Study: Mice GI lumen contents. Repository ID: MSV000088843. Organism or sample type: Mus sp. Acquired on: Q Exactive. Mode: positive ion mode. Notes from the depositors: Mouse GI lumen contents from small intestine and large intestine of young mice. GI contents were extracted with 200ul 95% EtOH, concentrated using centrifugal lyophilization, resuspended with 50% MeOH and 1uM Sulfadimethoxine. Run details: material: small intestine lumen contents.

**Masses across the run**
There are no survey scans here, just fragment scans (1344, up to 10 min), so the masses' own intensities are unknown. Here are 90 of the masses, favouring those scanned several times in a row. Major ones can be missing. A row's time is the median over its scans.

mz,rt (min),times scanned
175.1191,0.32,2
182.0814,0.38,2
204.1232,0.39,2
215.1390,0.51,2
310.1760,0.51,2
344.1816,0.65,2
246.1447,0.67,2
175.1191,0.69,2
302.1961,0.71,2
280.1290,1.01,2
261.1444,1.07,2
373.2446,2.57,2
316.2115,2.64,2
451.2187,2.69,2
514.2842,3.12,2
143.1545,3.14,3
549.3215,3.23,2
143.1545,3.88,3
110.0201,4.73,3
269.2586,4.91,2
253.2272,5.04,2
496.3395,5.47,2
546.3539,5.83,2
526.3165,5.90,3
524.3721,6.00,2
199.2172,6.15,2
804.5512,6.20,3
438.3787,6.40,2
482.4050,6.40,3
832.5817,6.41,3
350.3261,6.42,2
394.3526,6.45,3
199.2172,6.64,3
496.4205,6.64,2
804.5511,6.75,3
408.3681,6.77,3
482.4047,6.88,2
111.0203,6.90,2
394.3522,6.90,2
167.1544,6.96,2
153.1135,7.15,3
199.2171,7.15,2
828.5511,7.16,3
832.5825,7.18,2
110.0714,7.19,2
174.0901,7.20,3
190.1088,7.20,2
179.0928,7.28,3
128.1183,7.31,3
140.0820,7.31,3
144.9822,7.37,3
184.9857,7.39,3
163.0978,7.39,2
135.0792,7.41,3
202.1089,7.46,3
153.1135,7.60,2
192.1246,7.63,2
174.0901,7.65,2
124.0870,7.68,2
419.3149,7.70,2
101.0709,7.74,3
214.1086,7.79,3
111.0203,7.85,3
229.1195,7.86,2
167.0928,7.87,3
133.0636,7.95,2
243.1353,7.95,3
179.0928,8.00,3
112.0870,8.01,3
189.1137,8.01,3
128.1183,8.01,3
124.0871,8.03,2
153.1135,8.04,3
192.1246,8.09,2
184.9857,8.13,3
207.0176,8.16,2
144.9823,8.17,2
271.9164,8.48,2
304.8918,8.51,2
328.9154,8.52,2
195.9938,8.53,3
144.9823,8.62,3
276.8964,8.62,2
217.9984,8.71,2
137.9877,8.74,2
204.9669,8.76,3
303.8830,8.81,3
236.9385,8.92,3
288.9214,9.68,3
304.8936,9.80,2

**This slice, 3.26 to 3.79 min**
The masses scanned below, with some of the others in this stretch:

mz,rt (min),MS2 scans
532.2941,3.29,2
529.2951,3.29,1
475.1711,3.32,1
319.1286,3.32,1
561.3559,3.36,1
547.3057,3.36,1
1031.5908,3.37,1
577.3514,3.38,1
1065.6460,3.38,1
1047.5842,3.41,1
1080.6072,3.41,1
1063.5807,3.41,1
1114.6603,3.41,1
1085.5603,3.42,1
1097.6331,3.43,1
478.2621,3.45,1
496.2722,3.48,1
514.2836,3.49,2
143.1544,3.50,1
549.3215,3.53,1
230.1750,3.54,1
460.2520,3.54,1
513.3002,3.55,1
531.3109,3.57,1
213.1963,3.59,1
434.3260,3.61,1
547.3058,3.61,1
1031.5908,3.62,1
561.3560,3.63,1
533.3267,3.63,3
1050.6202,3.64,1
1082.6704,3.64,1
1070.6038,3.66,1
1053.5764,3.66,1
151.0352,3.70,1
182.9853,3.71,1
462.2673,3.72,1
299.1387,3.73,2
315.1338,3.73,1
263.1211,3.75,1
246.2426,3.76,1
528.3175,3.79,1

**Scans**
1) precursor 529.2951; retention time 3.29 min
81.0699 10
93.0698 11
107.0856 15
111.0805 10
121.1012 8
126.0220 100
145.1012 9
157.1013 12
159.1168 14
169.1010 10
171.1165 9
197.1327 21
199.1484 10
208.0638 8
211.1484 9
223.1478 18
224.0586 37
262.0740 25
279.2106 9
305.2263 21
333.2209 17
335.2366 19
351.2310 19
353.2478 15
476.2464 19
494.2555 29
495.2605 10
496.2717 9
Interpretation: Best ion formula, uncertain: C26H45N2O7S+. (p = 0.51).
Peaks: 81.0699 C6H9+; 93.0698 C7H9+; 107.0856 C8H11+; 111.0805 C7H11O+; 121.1012 C9H13+; 126.0220 C2H8NO3S+; 145.1012 C11H13+; 157.1013 C12H13+; 159.1168 C12H15+; 169.1010 C13H13+; 171.1165 C13H15+; 197.1327 C15H17+; 199.1484 C15H19+; 208.0638 C7H14NO4S+; 211.1484 C16H19+; 224.0586 C7H14NO5S+; 262.0740 C10H16NO5S+; 476.2464 C26H38NO5S+ (2 H2O + NH3 lost); 494.2555 C26H40NO6S+ (H2O + NH3 lost)

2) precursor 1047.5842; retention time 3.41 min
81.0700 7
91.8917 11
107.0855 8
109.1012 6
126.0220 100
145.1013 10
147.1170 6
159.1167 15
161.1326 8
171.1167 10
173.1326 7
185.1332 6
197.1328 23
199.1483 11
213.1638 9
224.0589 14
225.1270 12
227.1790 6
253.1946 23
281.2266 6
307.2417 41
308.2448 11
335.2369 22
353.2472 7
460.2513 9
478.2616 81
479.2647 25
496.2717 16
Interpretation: Small ions: 173.1326 C13H17+, 171.1167 C13H15+, 161.1326 C12H17+, 159.1167 C12H15+, 147.1170 C11H15+, 145.1013 C11H13+, 109.1012 C8H13+, 107.0855 C8H11+, 81.0700 C6H9+.

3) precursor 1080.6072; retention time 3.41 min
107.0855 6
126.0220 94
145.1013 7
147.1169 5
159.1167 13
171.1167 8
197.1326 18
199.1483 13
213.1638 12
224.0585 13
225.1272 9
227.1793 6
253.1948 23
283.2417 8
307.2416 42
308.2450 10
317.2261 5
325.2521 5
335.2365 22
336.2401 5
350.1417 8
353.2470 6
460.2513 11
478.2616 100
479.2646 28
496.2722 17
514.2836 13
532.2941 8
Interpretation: Best ion formula, uncertain: C52H94N3O16S2+. (p = 0.67). Class: Steroids and steroid derivatives. Another ion of the same compound would help confirm this.
Peaks: 107.0855 C8H11+; 126.0220 C2H8NO3S+; 145.1013 C11H13+; 147.1169 C11H15+; 159.1167 C12H15+; 171.1167 C13H15+; 197.1326 C15H17+; 199.1483 C15H19+; 213.1638 C16H21+; 224.0585 C7H14NO5S+; 227.1793 C17H23+; 253.1948 C19H25+; 283.2417 C21H31+; 325.2521 C23H33O+

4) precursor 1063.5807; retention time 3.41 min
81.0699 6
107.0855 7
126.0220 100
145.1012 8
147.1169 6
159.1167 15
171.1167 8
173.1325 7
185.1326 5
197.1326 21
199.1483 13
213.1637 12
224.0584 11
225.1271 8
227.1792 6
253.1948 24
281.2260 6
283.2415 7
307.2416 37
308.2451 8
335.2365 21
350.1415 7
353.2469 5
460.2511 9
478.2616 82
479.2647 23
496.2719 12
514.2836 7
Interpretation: Best ion formula, uncertain: C52H91N2O16S2+. (p = 0.80). Class: Steroids and steroid derivatives.
Peaks: 81.0699 C6H9+; 107.0855 C8H11+; 126.0220 C2H8NO3S+; 145.1012 C11H13+; 147.1169 C11H15+; 159.1167 C12H15+; 171.1167 C13H15+; 173.1325 C13H17+; 185.1326 C14H17+; 197.1326 C15H17+; 199.1483 C15H19+; 213.1637 C16H21+; 224.0584 C7H14NO5S+; 227.1792 C17H23+; 253.1948 C19H25+; 281.2260 C21H29+; 283.2415 C21H31+; 350.1415 C18H24NO4S+; 460.2511 C26H38NO4S+; 514.2836 C26H44NO7S+

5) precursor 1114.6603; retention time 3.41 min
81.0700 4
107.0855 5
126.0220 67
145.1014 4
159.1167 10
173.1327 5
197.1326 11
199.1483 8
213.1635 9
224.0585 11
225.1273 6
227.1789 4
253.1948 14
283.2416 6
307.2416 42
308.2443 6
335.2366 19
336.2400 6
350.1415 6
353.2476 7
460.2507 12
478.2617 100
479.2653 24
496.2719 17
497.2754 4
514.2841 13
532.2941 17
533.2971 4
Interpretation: Small ions: 173.1327 C13H17+, 159.1167 C12H15+.

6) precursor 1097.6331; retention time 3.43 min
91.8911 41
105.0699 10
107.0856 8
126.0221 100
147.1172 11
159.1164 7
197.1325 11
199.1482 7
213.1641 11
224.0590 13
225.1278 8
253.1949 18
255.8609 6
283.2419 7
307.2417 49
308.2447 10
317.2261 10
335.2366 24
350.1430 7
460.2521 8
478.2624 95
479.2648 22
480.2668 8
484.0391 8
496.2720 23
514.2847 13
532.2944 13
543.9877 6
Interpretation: Small ions: 159.1164 C12H15+, 147.1172 C11H15+, 107.0856 C8H11+, 105.0699 C8H9+.

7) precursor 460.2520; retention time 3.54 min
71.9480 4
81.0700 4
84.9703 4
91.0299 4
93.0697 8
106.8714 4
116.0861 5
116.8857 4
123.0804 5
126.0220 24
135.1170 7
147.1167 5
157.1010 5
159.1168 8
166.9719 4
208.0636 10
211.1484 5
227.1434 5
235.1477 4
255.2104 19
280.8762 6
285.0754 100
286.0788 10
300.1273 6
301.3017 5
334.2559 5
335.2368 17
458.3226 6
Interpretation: Best ion formula, uncertain: C26H38NO4S+. Another ion of the same compound would help confirm this. Much of the strong signal is not assigned to this ion.

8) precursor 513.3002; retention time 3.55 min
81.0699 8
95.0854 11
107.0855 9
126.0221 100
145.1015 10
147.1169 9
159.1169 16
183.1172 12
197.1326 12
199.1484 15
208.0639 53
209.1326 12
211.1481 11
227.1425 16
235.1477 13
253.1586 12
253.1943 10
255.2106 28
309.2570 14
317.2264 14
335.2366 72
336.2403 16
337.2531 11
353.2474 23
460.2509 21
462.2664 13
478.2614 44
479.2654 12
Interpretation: Best ion formula, uncertain: C26H45N2O6S+. Another ion of the same compound would help confirm this. (p = 0.90).
Peaks: 81.0699 C6H9+; 95.0854 C7H11+; 107.0855 C8H11+; 126.0221 C2H8NO3S+; 145.1015 C11H13+; 147.1169 C11H15+; 159.1169 C12H15+; 183.1172 C14H15+; 197.1326 C15H17+; 199.1484 C15H19+; 208.0639 C7H14NO4S+; 211.1481 C16H19+; 227.1425 C16H19O+; 253.1943 C19H25+; 255.2106 C19H27+; 309.2570 C23H33+; 460.2509 C26H38NO4S+ (2 H2O + NH3 lost); 478.2614 C26H40NO5S+ (H2O + NH3 lost)

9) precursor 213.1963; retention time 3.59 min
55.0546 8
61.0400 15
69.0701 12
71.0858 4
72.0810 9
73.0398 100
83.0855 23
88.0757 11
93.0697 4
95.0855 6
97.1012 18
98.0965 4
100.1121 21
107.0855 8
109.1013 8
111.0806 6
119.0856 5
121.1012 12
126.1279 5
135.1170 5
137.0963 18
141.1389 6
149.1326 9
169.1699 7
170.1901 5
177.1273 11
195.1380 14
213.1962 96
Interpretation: Likely formula C12H24N2O ([M+H]+, ion C12H25N2O+). (p = 0.85).
Peaks: 55.0546 C4H7+; 69.0701 C5H9+; 71.0858 C5H11+; 72.0810 C4H10N+; 73.0398 C2H5N2O+; 83.0855 C6H11+; 88.0757 C4H10NO+; 95.0855 C7H11+; 97.1012 C7H13+; 98.0965 C6H12N+; 100.1121 C6H14N+; 107.0855 C8H11+; 109.1013 C8H13+; 111.0806 C7H11O+; 121.1012 C9H13+; 126.1279 C8H16N+ (C4H9NO lost); 135.1170 C10H15+; 141.1389 C8H17N2+ (C4H8O lost); 149.1326 C11H17+; 169.1699 C10H21N2+ (C2H4O lost); 170.1901 C11H24N+ (HNCO lost); 213.1962 C12H25N2O+ (precursor)

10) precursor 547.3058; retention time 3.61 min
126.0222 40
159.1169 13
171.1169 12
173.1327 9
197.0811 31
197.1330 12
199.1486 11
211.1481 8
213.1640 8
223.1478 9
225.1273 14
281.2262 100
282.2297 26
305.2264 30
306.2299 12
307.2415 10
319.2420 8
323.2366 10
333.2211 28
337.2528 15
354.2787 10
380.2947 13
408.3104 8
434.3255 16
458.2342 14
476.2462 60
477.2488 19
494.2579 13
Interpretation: Best ion formula, uncertain: C26H47N2O8S+. A better scan would help confirm this. (p = 0.68).
Peaks: 126.0222 C2H8NO3S+; 159.1169 C12H15+; 171.1169 C13H15+; 173.1327 C13H17+; 197.0811 C10H13O4+; 197.1330 C15H17+; 199.1486 C15H19+; 211.1481 C16H19+; 213.1640 C16H21+; 281.2262 C21H29+; 354.2787 C24H36NO+; 408.3104 C24H42NO4+; 458.2342 C23H38O7S+•; 476.2462 C26H38NO5S+; 494.2579 C26H40NO6S+ (2 H2O + NH3 lost)

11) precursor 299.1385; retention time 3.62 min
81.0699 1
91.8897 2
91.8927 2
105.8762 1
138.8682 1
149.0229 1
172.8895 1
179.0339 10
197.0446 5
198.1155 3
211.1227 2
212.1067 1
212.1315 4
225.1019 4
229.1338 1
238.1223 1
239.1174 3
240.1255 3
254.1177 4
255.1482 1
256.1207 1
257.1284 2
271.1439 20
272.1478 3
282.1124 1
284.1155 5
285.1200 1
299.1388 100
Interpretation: Best ion formula, uncertain: C17H19N2O3+. (p = 0.79).
Peaks: 81.0699 C6H9+; 149.0229 C8H5O3+; 198.1155 C13H14N2+•; 211.1227 C14H15N2+ (C3H4O3 lost); 212.1067 C14H14NO+ (C3H5NO2 lost); 212.1315 C14H16N2+•; 225.1019 C14H13N2O+ (C3H6O2 lost); 229.1338 C14H17N2O+ (C3H2O2 lost); 238.1223 C16H16NO+ (CH3NO2 lost); 239.1174 C15H15N2O+ (C2H4O2 lost); 240.1255 C15H16N2O+•; 254.1177 C16H16NO2+ (CH3NO lost); 257.1284 C15H17N2O2+ (C2H2O lost); 271.1439 C16H19N2O2+ (CO lost); 282.1124 C17H16NO3+ (NH3 lost); 284.1155 C16H16N2O3+•; 299.1388 C17H19N2O3+ (precursor)

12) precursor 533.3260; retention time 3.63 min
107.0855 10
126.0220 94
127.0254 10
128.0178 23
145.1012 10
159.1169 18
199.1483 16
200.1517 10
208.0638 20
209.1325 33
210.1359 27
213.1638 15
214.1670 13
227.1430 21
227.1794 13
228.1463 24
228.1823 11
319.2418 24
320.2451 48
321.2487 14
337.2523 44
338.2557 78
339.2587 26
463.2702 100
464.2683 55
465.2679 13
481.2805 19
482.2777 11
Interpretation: Best ion formula, uncertain: C26H49N2O7S+. (p = 0.83). Class: Steroids and steroid derivatives.
Peaks: 107.0855 C8H11+; 126.0220 C2H8NO3S+; 145.1012 C11H13+; 159.1169 C12H15+; 199.1483 C15H19+; 208.0638 C7H14NO4S+; 210.1359 C11H18N2O2+•; 213.1638 C16H21+; 227.1430 C16H19O+; 227.1794 C17H23+; 320.2451 C19H32N2O2+•; 338.2557 C19H34N2O3+•; 464.2683 C22H42NO7S+ (C4H7N lost)

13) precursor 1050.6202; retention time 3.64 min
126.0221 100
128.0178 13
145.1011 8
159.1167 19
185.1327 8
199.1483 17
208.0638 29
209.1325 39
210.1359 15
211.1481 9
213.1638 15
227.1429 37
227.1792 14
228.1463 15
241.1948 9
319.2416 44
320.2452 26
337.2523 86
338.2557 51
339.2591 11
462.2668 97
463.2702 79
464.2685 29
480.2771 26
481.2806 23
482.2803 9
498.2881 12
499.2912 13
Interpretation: Small ions: 159.1167 C12H15+, 145.1011 C11H13+.

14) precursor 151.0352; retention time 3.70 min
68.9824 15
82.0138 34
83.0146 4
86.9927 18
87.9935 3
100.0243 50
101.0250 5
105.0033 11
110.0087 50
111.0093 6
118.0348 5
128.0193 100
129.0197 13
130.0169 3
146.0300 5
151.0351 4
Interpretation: Likely magnesium adduct ion: MgC5H7N2O2+. (p = 0.79)

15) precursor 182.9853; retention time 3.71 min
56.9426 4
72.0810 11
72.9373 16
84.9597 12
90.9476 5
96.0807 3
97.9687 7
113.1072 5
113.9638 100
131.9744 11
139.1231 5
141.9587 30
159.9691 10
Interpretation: Likely inorganic or metal-containing ion. (p = 0.80)

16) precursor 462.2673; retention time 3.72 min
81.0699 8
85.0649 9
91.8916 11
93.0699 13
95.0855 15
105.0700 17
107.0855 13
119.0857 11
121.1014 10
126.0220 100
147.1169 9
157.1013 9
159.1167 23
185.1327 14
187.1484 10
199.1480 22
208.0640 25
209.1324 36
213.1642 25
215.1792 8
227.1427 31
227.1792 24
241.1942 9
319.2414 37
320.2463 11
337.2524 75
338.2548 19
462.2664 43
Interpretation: Best ion formula, uncertain: C26H40NO4S+. (p = 0.64).
Peaks: 81.0699 C6H9+; 85.0649 C5H9O+; 93.0699 C7H9+; 95.0855 C7H11+; 105.0700 C8H9+; 107.0855 C8H11+; 119.0857 C9H11+; 121.1014 C9H13+; 126.0220 C2H8NO3S+; 147.1169 C11H15+; 157.1013 C12H13+; 159.1167 C12H15+; 185.1327 C14H17+; 187.1484 C14H19+; 199.1480 C15H19+; 208.0640 C7H14NO4S+; 209.1324 C16H17+; 213.1642 C16H21+; 215.1792 C16H23+; 227.1427 C16H19O+; 227.1792 C17H23+; 241.1942 C18H25+; 319.2414 C24H31+; 337.2524 C24H33O+; 462.2664 C26H40NO4S+ (precursor)

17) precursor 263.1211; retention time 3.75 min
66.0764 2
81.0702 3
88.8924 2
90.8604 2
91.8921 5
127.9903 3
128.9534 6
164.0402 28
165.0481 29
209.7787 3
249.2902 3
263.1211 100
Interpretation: Small ions: 81.0702 C6H9+. Tentative formulas, best first: C14H19N2OS+ 0.35.

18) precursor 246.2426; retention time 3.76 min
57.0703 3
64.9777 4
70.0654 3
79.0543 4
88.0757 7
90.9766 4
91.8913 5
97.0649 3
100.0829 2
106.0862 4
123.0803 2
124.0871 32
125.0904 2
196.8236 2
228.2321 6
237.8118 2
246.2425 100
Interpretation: Composition C14H32NO2+; not identified further.

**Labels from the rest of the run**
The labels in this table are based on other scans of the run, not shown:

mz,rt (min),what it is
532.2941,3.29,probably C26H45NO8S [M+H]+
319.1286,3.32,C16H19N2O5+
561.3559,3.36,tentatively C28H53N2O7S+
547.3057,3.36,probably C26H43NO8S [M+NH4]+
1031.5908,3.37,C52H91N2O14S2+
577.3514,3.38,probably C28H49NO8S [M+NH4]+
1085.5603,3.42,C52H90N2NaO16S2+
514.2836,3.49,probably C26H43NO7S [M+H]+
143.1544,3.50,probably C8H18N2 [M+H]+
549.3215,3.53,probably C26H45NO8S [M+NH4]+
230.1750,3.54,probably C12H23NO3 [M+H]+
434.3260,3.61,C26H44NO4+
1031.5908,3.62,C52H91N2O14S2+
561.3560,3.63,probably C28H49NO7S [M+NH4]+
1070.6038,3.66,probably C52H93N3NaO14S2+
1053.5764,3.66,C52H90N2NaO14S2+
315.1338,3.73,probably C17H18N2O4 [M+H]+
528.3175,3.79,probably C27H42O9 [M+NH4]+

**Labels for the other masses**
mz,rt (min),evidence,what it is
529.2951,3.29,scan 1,tentatively C26H45N2O7S+
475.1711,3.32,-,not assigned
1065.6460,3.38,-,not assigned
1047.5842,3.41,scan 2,not assigned
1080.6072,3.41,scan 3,tentatively C52H94N3O16S2+
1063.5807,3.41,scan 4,tentatively C52H91N2O16S2+
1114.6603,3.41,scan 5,not assigned
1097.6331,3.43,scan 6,not assigned
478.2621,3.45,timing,probably [M+H-2H2O]+ of the molecule that gives 514.2836 (C26H43NO7S)
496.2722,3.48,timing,probably [M+H-H2O]+ of the molecule that gives 514.2836 (C26H43NO7S)
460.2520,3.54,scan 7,tentatively C26H38NO4S+ (the spectrum may be mixed)
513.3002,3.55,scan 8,tentatively C26H45N2O6S+
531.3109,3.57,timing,probably [M+NH4]+ of the molecule that gives 514.2836 (C26H43NO7S)
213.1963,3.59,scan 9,probably C12H24N2O [M+H]+
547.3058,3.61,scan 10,tentatively C26H47N2O8S+
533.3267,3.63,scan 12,tentatively C26H49N2O7S+
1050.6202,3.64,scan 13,not assigned
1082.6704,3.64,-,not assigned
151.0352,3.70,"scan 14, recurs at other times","probably a magnesium adduct ion (perhaps background, or a peak's tail)"
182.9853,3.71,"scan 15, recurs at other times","probably an inorganic or metal-containing ion (perhaps background, or a peak's tail)"
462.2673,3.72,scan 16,tentatively C26H40NO4S+
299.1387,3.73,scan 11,tentatively C17H19N2O3+
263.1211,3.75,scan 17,not assigned
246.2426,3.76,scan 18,probably C14H32NO2+

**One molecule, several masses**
- At 3.49 min, 4 masses probably come from one molecule, C26H43NO7S: 514.2836 [M+H]+, 531.3109 [M+NH4]+, 496.2722 [M+H-H2O]+ and 478.2621 [M+H-2H2O]+.